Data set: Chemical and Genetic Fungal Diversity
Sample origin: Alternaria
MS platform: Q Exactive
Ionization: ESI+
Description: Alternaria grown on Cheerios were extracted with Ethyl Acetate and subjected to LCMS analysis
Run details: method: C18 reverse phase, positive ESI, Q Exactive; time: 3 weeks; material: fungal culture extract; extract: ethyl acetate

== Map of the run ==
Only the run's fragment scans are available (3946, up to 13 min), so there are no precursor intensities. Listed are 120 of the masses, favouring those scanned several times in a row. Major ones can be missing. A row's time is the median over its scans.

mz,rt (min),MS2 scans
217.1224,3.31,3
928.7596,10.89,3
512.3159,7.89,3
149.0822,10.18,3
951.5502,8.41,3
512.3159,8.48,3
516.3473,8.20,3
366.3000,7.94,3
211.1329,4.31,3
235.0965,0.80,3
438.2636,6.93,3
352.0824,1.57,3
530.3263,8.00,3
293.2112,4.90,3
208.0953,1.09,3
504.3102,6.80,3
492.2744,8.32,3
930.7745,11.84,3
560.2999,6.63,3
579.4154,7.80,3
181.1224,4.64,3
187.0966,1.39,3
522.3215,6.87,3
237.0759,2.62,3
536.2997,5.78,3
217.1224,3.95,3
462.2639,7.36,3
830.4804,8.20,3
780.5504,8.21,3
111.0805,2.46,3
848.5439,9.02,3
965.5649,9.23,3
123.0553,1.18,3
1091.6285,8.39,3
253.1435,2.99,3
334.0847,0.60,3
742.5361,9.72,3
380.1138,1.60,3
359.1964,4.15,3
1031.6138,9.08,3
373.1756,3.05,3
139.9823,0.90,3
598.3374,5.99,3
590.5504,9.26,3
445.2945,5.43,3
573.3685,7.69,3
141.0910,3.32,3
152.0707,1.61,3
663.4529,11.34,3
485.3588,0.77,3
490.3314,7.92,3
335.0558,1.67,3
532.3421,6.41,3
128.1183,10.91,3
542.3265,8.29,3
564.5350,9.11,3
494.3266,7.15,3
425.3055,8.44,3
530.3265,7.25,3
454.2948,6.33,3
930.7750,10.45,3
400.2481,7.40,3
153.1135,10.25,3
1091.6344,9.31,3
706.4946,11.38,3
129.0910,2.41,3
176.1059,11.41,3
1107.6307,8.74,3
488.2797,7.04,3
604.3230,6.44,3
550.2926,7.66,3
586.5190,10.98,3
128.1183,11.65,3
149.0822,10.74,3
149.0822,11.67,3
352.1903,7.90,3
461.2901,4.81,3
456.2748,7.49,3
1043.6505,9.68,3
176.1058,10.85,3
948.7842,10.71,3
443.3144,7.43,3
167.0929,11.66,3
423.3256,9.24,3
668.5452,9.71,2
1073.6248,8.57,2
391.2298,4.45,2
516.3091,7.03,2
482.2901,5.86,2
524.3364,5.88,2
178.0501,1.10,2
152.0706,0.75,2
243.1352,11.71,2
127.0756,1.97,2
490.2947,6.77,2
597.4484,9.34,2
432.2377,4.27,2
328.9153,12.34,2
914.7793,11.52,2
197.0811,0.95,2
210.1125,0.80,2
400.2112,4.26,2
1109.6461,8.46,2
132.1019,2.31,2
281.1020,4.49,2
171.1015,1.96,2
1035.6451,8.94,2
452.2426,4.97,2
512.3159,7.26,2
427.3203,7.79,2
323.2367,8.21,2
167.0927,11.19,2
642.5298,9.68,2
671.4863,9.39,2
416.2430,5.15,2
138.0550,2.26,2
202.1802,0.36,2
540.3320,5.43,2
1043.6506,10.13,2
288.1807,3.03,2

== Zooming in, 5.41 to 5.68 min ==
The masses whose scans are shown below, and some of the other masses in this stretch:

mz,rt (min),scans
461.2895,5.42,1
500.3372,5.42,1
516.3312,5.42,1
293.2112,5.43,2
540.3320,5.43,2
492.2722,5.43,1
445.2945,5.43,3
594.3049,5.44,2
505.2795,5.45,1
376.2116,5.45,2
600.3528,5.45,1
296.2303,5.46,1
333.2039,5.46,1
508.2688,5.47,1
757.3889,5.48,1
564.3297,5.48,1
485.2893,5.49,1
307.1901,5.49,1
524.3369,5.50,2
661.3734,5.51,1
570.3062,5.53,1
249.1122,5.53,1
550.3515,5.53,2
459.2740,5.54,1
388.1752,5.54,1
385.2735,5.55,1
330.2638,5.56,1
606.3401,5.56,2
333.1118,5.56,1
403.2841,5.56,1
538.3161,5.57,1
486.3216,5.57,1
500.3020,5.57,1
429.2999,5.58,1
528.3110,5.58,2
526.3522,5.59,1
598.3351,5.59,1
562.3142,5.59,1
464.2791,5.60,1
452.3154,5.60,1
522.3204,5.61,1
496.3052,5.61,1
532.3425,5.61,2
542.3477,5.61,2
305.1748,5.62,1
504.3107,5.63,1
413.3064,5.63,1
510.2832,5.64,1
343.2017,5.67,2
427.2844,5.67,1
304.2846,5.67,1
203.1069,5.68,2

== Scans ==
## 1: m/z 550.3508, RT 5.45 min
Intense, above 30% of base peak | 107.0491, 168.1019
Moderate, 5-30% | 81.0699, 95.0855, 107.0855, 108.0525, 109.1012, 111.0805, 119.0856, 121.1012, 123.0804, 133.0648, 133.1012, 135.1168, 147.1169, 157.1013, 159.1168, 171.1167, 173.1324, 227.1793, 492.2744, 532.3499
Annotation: Low-mass fragments fit 173.1324 C13H17+, 171.1167 C13H15+, 159.1168 C12H15+, 157.1013 C12H13+, 123.0804 C8H11O+, 119.0856 C9H11+, 111.0805 C7H11O+, 109.1012 C8H13+, 107.0855 C8H11+, 107.0491 C7H7O+, 95.0855 C7H11+, 81.0699 C6H9+. Ranked ion formulas (unconfirmed): C34H48NO5+ 0.09. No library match.

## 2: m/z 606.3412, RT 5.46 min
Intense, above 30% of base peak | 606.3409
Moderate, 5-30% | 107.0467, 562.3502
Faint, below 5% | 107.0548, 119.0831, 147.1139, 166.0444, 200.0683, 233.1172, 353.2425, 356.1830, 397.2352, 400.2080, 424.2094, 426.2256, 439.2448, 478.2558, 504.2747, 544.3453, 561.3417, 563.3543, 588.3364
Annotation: Ion C34H49NNaO7+, likely [M+Na]+ of C34H49NO7; structure open. Confidence 0.82.
Annotated peaks: 107.0467 C5H8NaO+ | 200.0683 C10H11NNaO2+ | 233.1172 C14H17O3+ | 356.1830 C19H27NNaO4+ | 397.2352 C23H34NaO4+ | 424.2094 C23H31NNaO5+ | 426.2256 C23H33NNaO5+ | 439.2448 C25H36NaO5+ | 478.2558 C27H37NNaO5+ | 504.2747 C31H38NO5+ | 562.3502 C33H49NNaO5+ loss of CO2 | 606.3409 precursor

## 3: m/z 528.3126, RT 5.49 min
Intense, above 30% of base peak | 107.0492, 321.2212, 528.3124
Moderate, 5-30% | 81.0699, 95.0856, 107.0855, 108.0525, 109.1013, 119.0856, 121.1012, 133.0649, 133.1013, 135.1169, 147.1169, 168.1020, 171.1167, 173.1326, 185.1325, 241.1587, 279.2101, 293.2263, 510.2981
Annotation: Ion formula C34H42NO4+; adduct and structure open. Confidence 0.98.
Annotated peaks: 81.0699 C6H9+ | 95.0856 C7H11+ | 107.0492 C7H7O+ | 107.0855 C8H11+ | 109.1013 C8H13+ | 119.0856 C9H11+ | 133.0649 C9H9O+ | 168.1020 C9H14NO2+ | 171.1167 C13H15+ | 173.1326 C13H17+ | 185.1325 C14H17+ | 241.1587 C17H21O+ | 279.2101 C21H27+ | 293.2263 C22H29+ | 321.2212 C23H29O+ | 528.3124 precursor

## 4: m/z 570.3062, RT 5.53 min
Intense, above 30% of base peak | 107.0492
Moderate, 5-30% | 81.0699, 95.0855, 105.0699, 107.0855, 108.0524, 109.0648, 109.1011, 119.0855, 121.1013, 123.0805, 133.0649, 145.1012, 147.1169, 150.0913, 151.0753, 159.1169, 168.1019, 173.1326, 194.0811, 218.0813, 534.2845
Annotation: Ion formula C32H44NO8+; adduct and structure open. Confidence 0.96.
Annotated peaks: 81.0699 C6H9+ | 95.0855 C7H11+ | 105.0699 C8H9+ | 107.0492 C7H7O+ | 107.0855 C8H11+ | 109.0648 C7H9O+ | 109.1011 C8H13+ | 119.0855 C9H11+ | 123.0805 C8H11O+ | 133.0649 C9H9O+ | 145.1012 C11H13+ | 150.0913 C9H12NO+ | 151.0753 C9H11O2+ | 159.1169 C12H15+ | 168.1019 C9H14NO2+ | 173.1326 C13H17+ | 194.0811 C10H12NO3+ | 218.0813 C12H12NO3+ | 534.2845 C32H40NO6+ loss of 2 H2O

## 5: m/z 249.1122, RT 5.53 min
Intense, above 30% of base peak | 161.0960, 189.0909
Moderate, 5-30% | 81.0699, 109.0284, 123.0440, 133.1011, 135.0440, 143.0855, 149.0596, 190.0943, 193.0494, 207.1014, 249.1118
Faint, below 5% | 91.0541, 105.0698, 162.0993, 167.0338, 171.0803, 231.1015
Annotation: Ion formula C14H17O4+; adduct and structure open. Confidence 1.00.
Annotated peaks: 81.0699 C6H9+ | 91.0541 C7H7+ | 105.0698 C8H9+ | 109.0284 C6H5O2+ | 123.0440 C7H7O2+ | 135.0440 C8H7O2+ | 143.0855 C11H11+ | 149.0596 C9H9O2+ | 161.0960 C11H13O+ loss of C3H4O3 | 167.0338 C8H7O4+ loss of C6H10 | 171.0803 C12H11O+ loss of C2H6O3 | 189.0909 C12H13O2+ loss of C2H4O2 | 193.0494 C10H9O4+ loss of C4H8 | 207.1014 C12H15O3+ loss of C2H2O | 231.1015 C14H15O3+ loss of H2O | 249.1118 precursor

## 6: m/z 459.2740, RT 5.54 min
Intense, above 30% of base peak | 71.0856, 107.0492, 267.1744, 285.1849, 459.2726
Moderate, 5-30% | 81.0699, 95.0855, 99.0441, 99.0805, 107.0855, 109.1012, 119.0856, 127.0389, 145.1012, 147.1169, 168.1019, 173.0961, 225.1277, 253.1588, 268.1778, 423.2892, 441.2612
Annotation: Ion formula C27H39O6+; adduct and structure open. Confidence 0.97.
Annotated peaks: 71.0856 C5H11+ | 81.0699 C6H9+ | 95.0855 C7H11+ | 99.0441 C5H7O2+ | 99.0805 C6H11O+ | 107.0492 C7H7O+ | 107.0855 C8H11+ | 109.1012 C8H13+ | 119.0856 C9H11+ | 127.0389 C6H7O3+ | 145.1012 C11H13+ | 173.0961 C12H13O+ | 225.1277 C16H17O+ | 253.1588 C18H21O+ | 267.1744 C19H23O+ | 285.1849 C19H25O2+ | 459.2726 precursor

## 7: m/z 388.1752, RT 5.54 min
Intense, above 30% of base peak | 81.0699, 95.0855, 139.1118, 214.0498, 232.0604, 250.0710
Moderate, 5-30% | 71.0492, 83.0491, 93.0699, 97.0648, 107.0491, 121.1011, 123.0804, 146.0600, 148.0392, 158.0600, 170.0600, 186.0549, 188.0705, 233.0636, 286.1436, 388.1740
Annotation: Ion formula C21H26NO6+; adduct and structure open. Confidence 0.98.
Annotated peaks: 71.0492 C4H7O+ | 81.0699 C6H9+ | 83.0491 C5H7O+ | 93.0699 C7H9+ | 95.0855 C7H11+ | 97.0648 C6H9O+ | 107.0491 C7H7O+ | 123.0804 C8H11O+ | 139.1118 C9H15O+ | 146.0600 C9H8NO+ | 148.0392 C8H6NO2+ | 158.0600 C10H8NO+ | 170.0600 C11H8NO+ | 186.0549 C11H8NO2+ | 188.0705 C11H10NO2+ | 214.0498 C12H8NO3+ | 232.0604 C12H10NO4+ | 250.0710 C12H12NO5+ | 286.1436 C17H20NO3+ | 388.1740 precursor

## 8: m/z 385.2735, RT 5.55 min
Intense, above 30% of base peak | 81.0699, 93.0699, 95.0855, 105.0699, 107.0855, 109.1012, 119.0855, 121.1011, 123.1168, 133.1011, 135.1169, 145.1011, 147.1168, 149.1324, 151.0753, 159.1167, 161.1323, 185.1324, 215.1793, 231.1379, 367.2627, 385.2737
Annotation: Ion formula C25H37O3+; adduct and structure open. Confidence 1.00.
Annotated peaks: 81.0699 C6H9+ | 93.0699 C7H9+ | 95.0855 C7H11+ | 105.0699 C8H9+ | 107.0855 C8H11+ | 109.1012 C8H13+ | 119.0855 C9H11+ | 123.1168 C9H15+ | 145.1011 C11H13+ | 149.1324 C11H17+ | 151.0753 C9H11O2+ | 159.1167 C12H15+ | 161.1323 C12H17+ | 185.1324 C14H17+ | 215.1793 C16H23+ | 231.1379 C15H19O2+ | 367.2627 C25H35O2+ loss of H2O | 385.2737 precursor

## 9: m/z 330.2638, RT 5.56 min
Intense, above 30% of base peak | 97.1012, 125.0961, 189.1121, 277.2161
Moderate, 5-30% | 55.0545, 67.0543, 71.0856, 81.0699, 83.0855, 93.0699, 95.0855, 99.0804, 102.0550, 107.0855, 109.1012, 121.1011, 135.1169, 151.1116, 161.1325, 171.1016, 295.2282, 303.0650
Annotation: Ion C18H36NO4+, likely [M+NH4]+ of C18H32O4; structure open. Confidence 0.98. Likely class: Fatty Acyls.
Annotated peaks: 55.0545 C4H7+ | 67.0543 C5H7+ | 71.0856 C5H11+ | 81.0699 C6H9+ | 83.0855 C6H11+ | 93.0699 C7H9+ | 95.0855 C7H11+ | 97.1012 C7H13+ | 99.0804 C6H11O+ | 107.0855 C8H11+ | 109.1012 C8H13+ | 125.0961 C8H13O+ | 151.1116 C10H15O+ | 161.1325 C12H17+ | 171.1016 C9H15O3+ | 189.1121 C9H17O4+ | 277.2161 C18H29O2+ loss of 2 H2O + NH3

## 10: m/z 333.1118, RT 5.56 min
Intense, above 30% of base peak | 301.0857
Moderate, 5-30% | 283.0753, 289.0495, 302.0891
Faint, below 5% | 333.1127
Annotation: Ion C21H17O4+, likely [M+H]+ of C21H16O4; structure open. Confidence 0.71.
Annotated peaks: 283.0753 C20H11O2+ | 301.0857 C20H13O3+ loss of CH4O | 333.1127 precursor

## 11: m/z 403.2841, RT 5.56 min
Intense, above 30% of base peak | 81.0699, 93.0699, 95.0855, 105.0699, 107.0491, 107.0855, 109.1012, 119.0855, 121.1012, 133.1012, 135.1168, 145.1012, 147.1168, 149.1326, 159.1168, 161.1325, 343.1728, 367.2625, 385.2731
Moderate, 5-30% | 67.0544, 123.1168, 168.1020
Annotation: Ion formula C25H39O4+; adduct and structure open. Confidence 1.00.
Annotated peaks: 67.0544 C5H7+ | 81.0699 C6H9+ | 93.0699 C7H9+ | 95.0855 C7H11+ | 105.0699 C8H9+ | 107.0491 C7H7O+ | 107.0855 C8H11+ | 109.1012 C8H13+ | 119.0855 C9H11+ | 123.1168 C9H15+ | 145.1012 C11H13+ | 149.1326 C11H17+ | 159.1168 C12H15+ | 161.1325 C12H17+ | 367.2625 C25H35O2+ loss of 2 H2O | 385.2731 C25H37O3+ loss of H2O
Chance of each structure for C25H38O4 [M+H]+: terpestacin, CC1=CCC2(C)C(=O)C(O)=C(C(C)CO)C2CC=C(C)C(O)CCC(C)=CCC1 50% | none of these 50%

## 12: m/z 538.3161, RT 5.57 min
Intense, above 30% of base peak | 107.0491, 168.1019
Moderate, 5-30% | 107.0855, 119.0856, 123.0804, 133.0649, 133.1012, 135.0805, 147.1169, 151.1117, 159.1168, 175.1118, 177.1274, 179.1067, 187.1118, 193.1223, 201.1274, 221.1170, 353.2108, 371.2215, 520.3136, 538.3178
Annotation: Ion formula probably C32H44NO6+. Another ion of the same compound would help confirm this. Confidence 0.51.
Annotated peaks: 107.0491 C7H7O+ | 107.0855 C8H11+ | 119.0856 C9H11+ | 123.0804 C8H11O+ | 133.0649 C9H9O+ | 135.0805 C9H11O+ | 151.1117 C10H15O+ | 159.1168 C12H15+ | 168.1019 C9H14NO2+ | 175.1118 C12H15O+ | 177.1274 C12H17O+ | 179.1067 C11H15O2+ | 187.1118 C13H15O+ | 193.1223 C12H17O2+ | 201.1274 C14H17O+ | 221.1170 C13H17O3+ | 353.2108 C23H29O3+ | 371.2215 C23H31O4+ | 538.3178 precursor

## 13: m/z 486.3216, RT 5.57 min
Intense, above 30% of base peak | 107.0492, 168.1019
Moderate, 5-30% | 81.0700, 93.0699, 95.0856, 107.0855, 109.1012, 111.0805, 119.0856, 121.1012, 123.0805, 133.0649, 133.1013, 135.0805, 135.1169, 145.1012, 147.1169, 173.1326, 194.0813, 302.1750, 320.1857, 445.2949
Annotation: Ion formula C29H44NO5+; adduct and structure open. Confidence 0.98.
Annotated peaks: 81.0700 C6H9+ | 93.0699 C7H9+ | 95.0856 C7H11+ | 107.0492 C7H7O+ | 107.0855 C8H11+ | 109.1012 C8H13+ | 111.0805 C7H11O+ | 119.0856 C9H11+ | 123.0805 C8H11O+ | 133.0649 C9H9O+ | 135.0805 C9H11O+ | 145.1012 C11H13+ | 168.1019 C9H14NO2+ | 173.1326 C13H17+ | 194.0813 C10H12NO3+ | 302.1750 C18H24NO3+ | 320.1857 C18H26NO4+ | 445.2949 C27H41O5+ loss of C2H3N

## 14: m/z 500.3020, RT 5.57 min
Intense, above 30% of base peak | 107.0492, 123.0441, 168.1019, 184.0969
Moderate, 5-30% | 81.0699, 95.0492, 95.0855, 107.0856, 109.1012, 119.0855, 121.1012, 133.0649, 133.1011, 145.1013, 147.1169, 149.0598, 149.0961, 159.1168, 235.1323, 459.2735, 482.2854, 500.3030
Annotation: Ion formula probably C29H42NO6+. Another ion of the same compound would help confirm this. Confidence 0.56.
Annotated peaks: 81.0699 C6H9+ | 95.0492 C6H7O+ | 95.0855 C7H11+ | 107.0492 C7H7O+ | 107.0856 C8H11+ | 109.1012 C8H13+ | 119.0855 C9H11+ | 123.0441 C7H7O2+ | 133.0649 C9H9O+ | 145.1013 C11H13+ | 149.0598 C9H9O2+ | 149.0961 C10H13O+ | 159.1168 C12H15+ | 168.1019 C9H14NO2+ | 184.0969 C9H14NO3+ | 235.1323 C14H19O3+ | 459.2735 C27H39O6+ loss of C2H3N | 500.3030 precursor

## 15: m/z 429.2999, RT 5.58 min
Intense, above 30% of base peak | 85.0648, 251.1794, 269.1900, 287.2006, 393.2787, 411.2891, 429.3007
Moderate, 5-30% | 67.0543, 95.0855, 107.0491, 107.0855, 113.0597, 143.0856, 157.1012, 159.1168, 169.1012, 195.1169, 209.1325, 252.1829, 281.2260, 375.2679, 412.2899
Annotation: Ion formula C27H41O4+; adduct and structure open. Confidence 1.00.
Annotated peaks: 67.0543 C5H7+ | 85.0648 C5H9O+ | 95.0855 C7H11+ | 107.0491 C7H7O+ | 107.0855 C8H11+ | 113.0597 C6H9O2+ | 143.0856 C11H11+ | 157.1012 C12H13+ | 159.1168 C12H15+ | 169.1012 C13H13+ | 195.1169 C15H15+ | 209.1325 C16H17+ | 251.1794 C19H23+ | 269.1900 C19H25O+ | 281.2260 C21H29+ | 287.2006 C19H27O2+ | 375.2679 C27H35O+ loss of 3 H2O | 393.2787 C27H37O2+ loss of 2 H2O | 411.2891 C27H39O3+ loss of H2O | 429.3007 precursor

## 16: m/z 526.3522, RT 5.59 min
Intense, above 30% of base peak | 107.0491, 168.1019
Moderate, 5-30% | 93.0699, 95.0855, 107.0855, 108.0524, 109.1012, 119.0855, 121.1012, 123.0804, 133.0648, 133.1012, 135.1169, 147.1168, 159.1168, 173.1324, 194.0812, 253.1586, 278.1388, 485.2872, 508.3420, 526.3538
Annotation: Ion formula C32H48NO5+; adduct and structure open. Confidence 0.98.
Annotated peaks: 93.0699 C7H9+ | 95.0855 C7H11+ | 107.0491 C7H7O+ | 107.0855 C8H11+ | 109.1012 C8H13+ | 119.0855 C9H11+ | 123.0804 C8H11O+ | 133.0648 C9H9O+ | 159.1168 C12H15+ | 168.1019 C9H14NO2+ | 173.1324 C13H17+ | 194.0812 C10H12NO3+ | 253.1586 C18H21O+ | 278.1388 C15H20NO4+ | 508.3420 C32H46NO4+ loss of H2O | 526.3538 precursor

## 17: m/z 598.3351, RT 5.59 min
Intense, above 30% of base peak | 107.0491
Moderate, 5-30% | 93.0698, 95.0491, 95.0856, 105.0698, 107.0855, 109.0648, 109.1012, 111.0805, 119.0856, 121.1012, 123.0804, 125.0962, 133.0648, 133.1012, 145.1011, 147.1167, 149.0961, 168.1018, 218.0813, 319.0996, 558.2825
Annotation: Ranked ion formulas (unconfirmed): C27H53NO11P+ 0.72; C32H49NNaO8+ 0.24. If C27H53NO11P+: fragment formulas: 218.0813 C12H12NO3+, 168.1018 C9H14NO2+, 149.0961 C10H13O+, 145.1011 C11H13+, 133.0648 C9H9O+, 125.0962 C8H13O+, 123.0804 C8H11O+, 119.0856 C9H11+, 111.0805 C7H11O+, 109.1012 C8H13+, 109.0648 C7H9O+, 107.0855 C8H11+, 107.0491 C7H7O+, 105.0698 C8H9+, 95.0856 C7H11+, 95.0491 C6H7O+, 93.0698 C7H9+. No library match.

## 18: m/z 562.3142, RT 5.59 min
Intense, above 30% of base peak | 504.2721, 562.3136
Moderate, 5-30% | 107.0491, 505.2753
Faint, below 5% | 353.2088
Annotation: Low-mass fragments fit 107.0491 C7H7O+. Ranked ion formulas (unconfirmed): C27H49NO9P+ 0.39. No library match.

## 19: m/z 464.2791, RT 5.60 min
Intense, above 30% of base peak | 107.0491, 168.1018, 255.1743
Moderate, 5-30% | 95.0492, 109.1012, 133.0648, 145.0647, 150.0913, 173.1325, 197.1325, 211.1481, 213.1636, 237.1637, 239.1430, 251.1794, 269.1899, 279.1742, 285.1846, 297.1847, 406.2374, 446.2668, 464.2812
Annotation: Ion formula C29H38NO4+; adduct and structure open. Confidence 0.99.
Annotated peaks: 95.0492 C6H7O+ | 107.0491 C7H7O+ | 109.1012 C8H13+ | 133.0648 C9H9O+ | 145.0647 C10H9O+ | 150.0913 C9H12NO+ | 168.1018 C9H14NO2+ | 173.1325 C13H17+ | 197.1325 C15H17+ | 211.1481 C16H19+ | 213.1636 C16H21+ | 237.1637 C18H21+ | 239.1430 C17H19O+ | 251.1794 C19H23+ | 255.1743 C18H23O+ | 269.1899 C19H25O+ | 279.1742 C20H23O+ | 285.1846 C19H25O2+ | 297.1847 C20H25O2+ | 406.2374 C26H32NO3+ loss of C3H6O | 464.2812 precursor

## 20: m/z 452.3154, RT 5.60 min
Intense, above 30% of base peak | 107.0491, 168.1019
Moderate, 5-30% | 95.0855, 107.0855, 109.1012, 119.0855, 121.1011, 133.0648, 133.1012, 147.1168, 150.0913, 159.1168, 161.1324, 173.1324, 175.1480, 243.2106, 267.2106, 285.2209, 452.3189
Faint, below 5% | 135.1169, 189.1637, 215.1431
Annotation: Ion C29H42NO3+, likely [M+H]+ of C29H41NO3; structure open. Confidence 0.92.
Annotated peaks: 95.0855 C7H11+ | 107.0491 C7H7O+ | 107.0855 C8H11+ | 109.1012 C8H13+ | 119.0855 C9H11+ | 133.0648 C9H9O+ | 150.0913 C9H12NO+ | 159.1168 C12H15+ | 161.1324 C12H17+ | 168.1019 C9H14NO2+ | 173.1324 C13H17+ | 175.1480 C13H19+ | 189.1637 C14H21+ | 215.1431 C15H19O+ | 243.2106 C18H27+ | 267.2106 C20H27+ | 285.2209 C20H29O+ | 452.3189 precursor
Chance of each structure for C29H41NO3 [M+H]+: CCC=CCC=CCC=CCC=CCC=CCCCC(=O)NC(CO)Cc1ccc(O)cc1 (in silico) 11% | none of these 89%

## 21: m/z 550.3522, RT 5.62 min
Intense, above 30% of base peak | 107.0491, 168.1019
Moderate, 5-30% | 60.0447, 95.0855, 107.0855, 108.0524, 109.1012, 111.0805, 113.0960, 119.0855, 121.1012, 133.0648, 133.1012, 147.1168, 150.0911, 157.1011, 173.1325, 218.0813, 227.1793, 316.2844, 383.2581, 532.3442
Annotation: Precursor ion composition C34H48NO5+; no structure assigned.
Annotated peaks: 60.0447 C2H6NO+ | 95.0855 C7H11+ | 107.0491 C7H7O+ | 107.0855 C8H11+ | 109.1012 C8H13+ | 111.0805 C7H11O+ | 113.0960 C7H13O+ | 119.0855 C9H11+ | 133.0648 C9H9O+ | 150.0911 C9H12NO+ | 157.1011 C12H13+ | 168.1019 C9H14NO2+ | 173.1325 C13H17+ | 218.0813 C12H12NO3+ | 227.1793 C17H23+ | 316.2844 C18H38NO3+ | 383.2581 C25H35O3+

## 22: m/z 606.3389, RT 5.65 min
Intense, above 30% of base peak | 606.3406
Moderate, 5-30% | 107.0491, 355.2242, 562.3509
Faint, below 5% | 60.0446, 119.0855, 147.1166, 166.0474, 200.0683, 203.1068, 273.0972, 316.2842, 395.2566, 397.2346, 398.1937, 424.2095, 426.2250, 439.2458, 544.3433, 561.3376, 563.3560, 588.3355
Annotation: Ion C34H49NNaO7+, likely [M+Na]+ of C34H49NO7; structure open. Confidence 0.85.
Annotated peaks: 60.0446 C2H6NO+ | 107.0491 C7H7O+ | 119.0855 C9H11+ | 166.0474 C6H9NNaO3+ | 200.0683 C10H11NNaO2+ | 203.1068 C13H15O2+ | 273.0972 C12H17O7+ | 316.2842 C18H38NO3+ | 355.2242 C21H32NaO3+ | 395.2566 C24H36NaO3+ | 397.2346 C23H34NaO4+ | 398.1937 C21H29NNaO5+ | 424.2095 C23H31NNaO5+ | 426.2250 C23H33NNaO5+ | 439.2458 C25H36NaO5+ | 562.3509 C33H49NNaO5+ loss of CO2 | 606.3406 precursor

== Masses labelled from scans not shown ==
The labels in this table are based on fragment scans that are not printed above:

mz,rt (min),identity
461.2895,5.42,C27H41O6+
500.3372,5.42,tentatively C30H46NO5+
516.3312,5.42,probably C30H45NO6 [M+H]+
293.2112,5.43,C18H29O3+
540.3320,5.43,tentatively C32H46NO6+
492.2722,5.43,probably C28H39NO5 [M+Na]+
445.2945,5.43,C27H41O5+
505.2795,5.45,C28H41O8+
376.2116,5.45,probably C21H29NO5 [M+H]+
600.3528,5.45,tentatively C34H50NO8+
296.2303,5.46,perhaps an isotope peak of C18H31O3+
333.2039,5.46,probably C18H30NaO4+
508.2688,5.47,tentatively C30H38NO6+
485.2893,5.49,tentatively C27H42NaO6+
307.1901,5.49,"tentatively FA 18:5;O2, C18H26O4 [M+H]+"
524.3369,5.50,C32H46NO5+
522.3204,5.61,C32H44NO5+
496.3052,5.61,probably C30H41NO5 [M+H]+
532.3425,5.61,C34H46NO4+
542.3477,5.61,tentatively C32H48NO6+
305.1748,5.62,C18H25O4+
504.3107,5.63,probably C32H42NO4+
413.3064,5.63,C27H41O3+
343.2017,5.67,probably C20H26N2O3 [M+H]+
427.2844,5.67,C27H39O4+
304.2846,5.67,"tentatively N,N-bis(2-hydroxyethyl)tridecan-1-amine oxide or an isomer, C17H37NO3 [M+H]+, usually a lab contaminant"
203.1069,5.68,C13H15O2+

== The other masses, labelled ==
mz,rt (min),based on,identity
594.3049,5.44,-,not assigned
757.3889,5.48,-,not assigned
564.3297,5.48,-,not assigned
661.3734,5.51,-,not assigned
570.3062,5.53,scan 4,C32H44NO8+
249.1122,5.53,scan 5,C14H17O4+
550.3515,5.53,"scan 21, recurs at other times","C34H48NO5+ (perhaps background, or a peak's tail)"
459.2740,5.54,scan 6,C27H39O6+
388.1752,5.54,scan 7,C21H26NO6+
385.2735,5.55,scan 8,C25H37O3+
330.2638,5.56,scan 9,probably C18H32O4 [M+NH4]+
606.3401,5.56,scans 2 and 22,probably C34H49NO7 [M+Na]+
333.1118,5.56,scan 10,probably C21H16O4 [M+H]+
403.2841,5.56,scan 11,C25H39O4+
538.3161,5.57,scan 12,tentatively C32H44NO6+
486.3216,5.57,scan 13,C29H44NO5+
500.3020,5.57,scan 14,tentatively C29H42NO6+
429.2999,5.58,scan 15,C27H41O4+
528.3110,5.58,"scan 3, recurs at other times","C34H42NO4+ (perhaps background, or a peak's tail)"
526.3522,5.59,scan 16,C32H48NO5+
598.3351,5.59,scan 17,not assigned
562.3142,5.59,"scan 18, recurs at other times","not assigned (perhaps background, or a peak's tail)"
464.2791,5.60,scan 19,C29H38NO4+
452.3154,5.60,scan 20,probably C29H41NO3 [M+H]+
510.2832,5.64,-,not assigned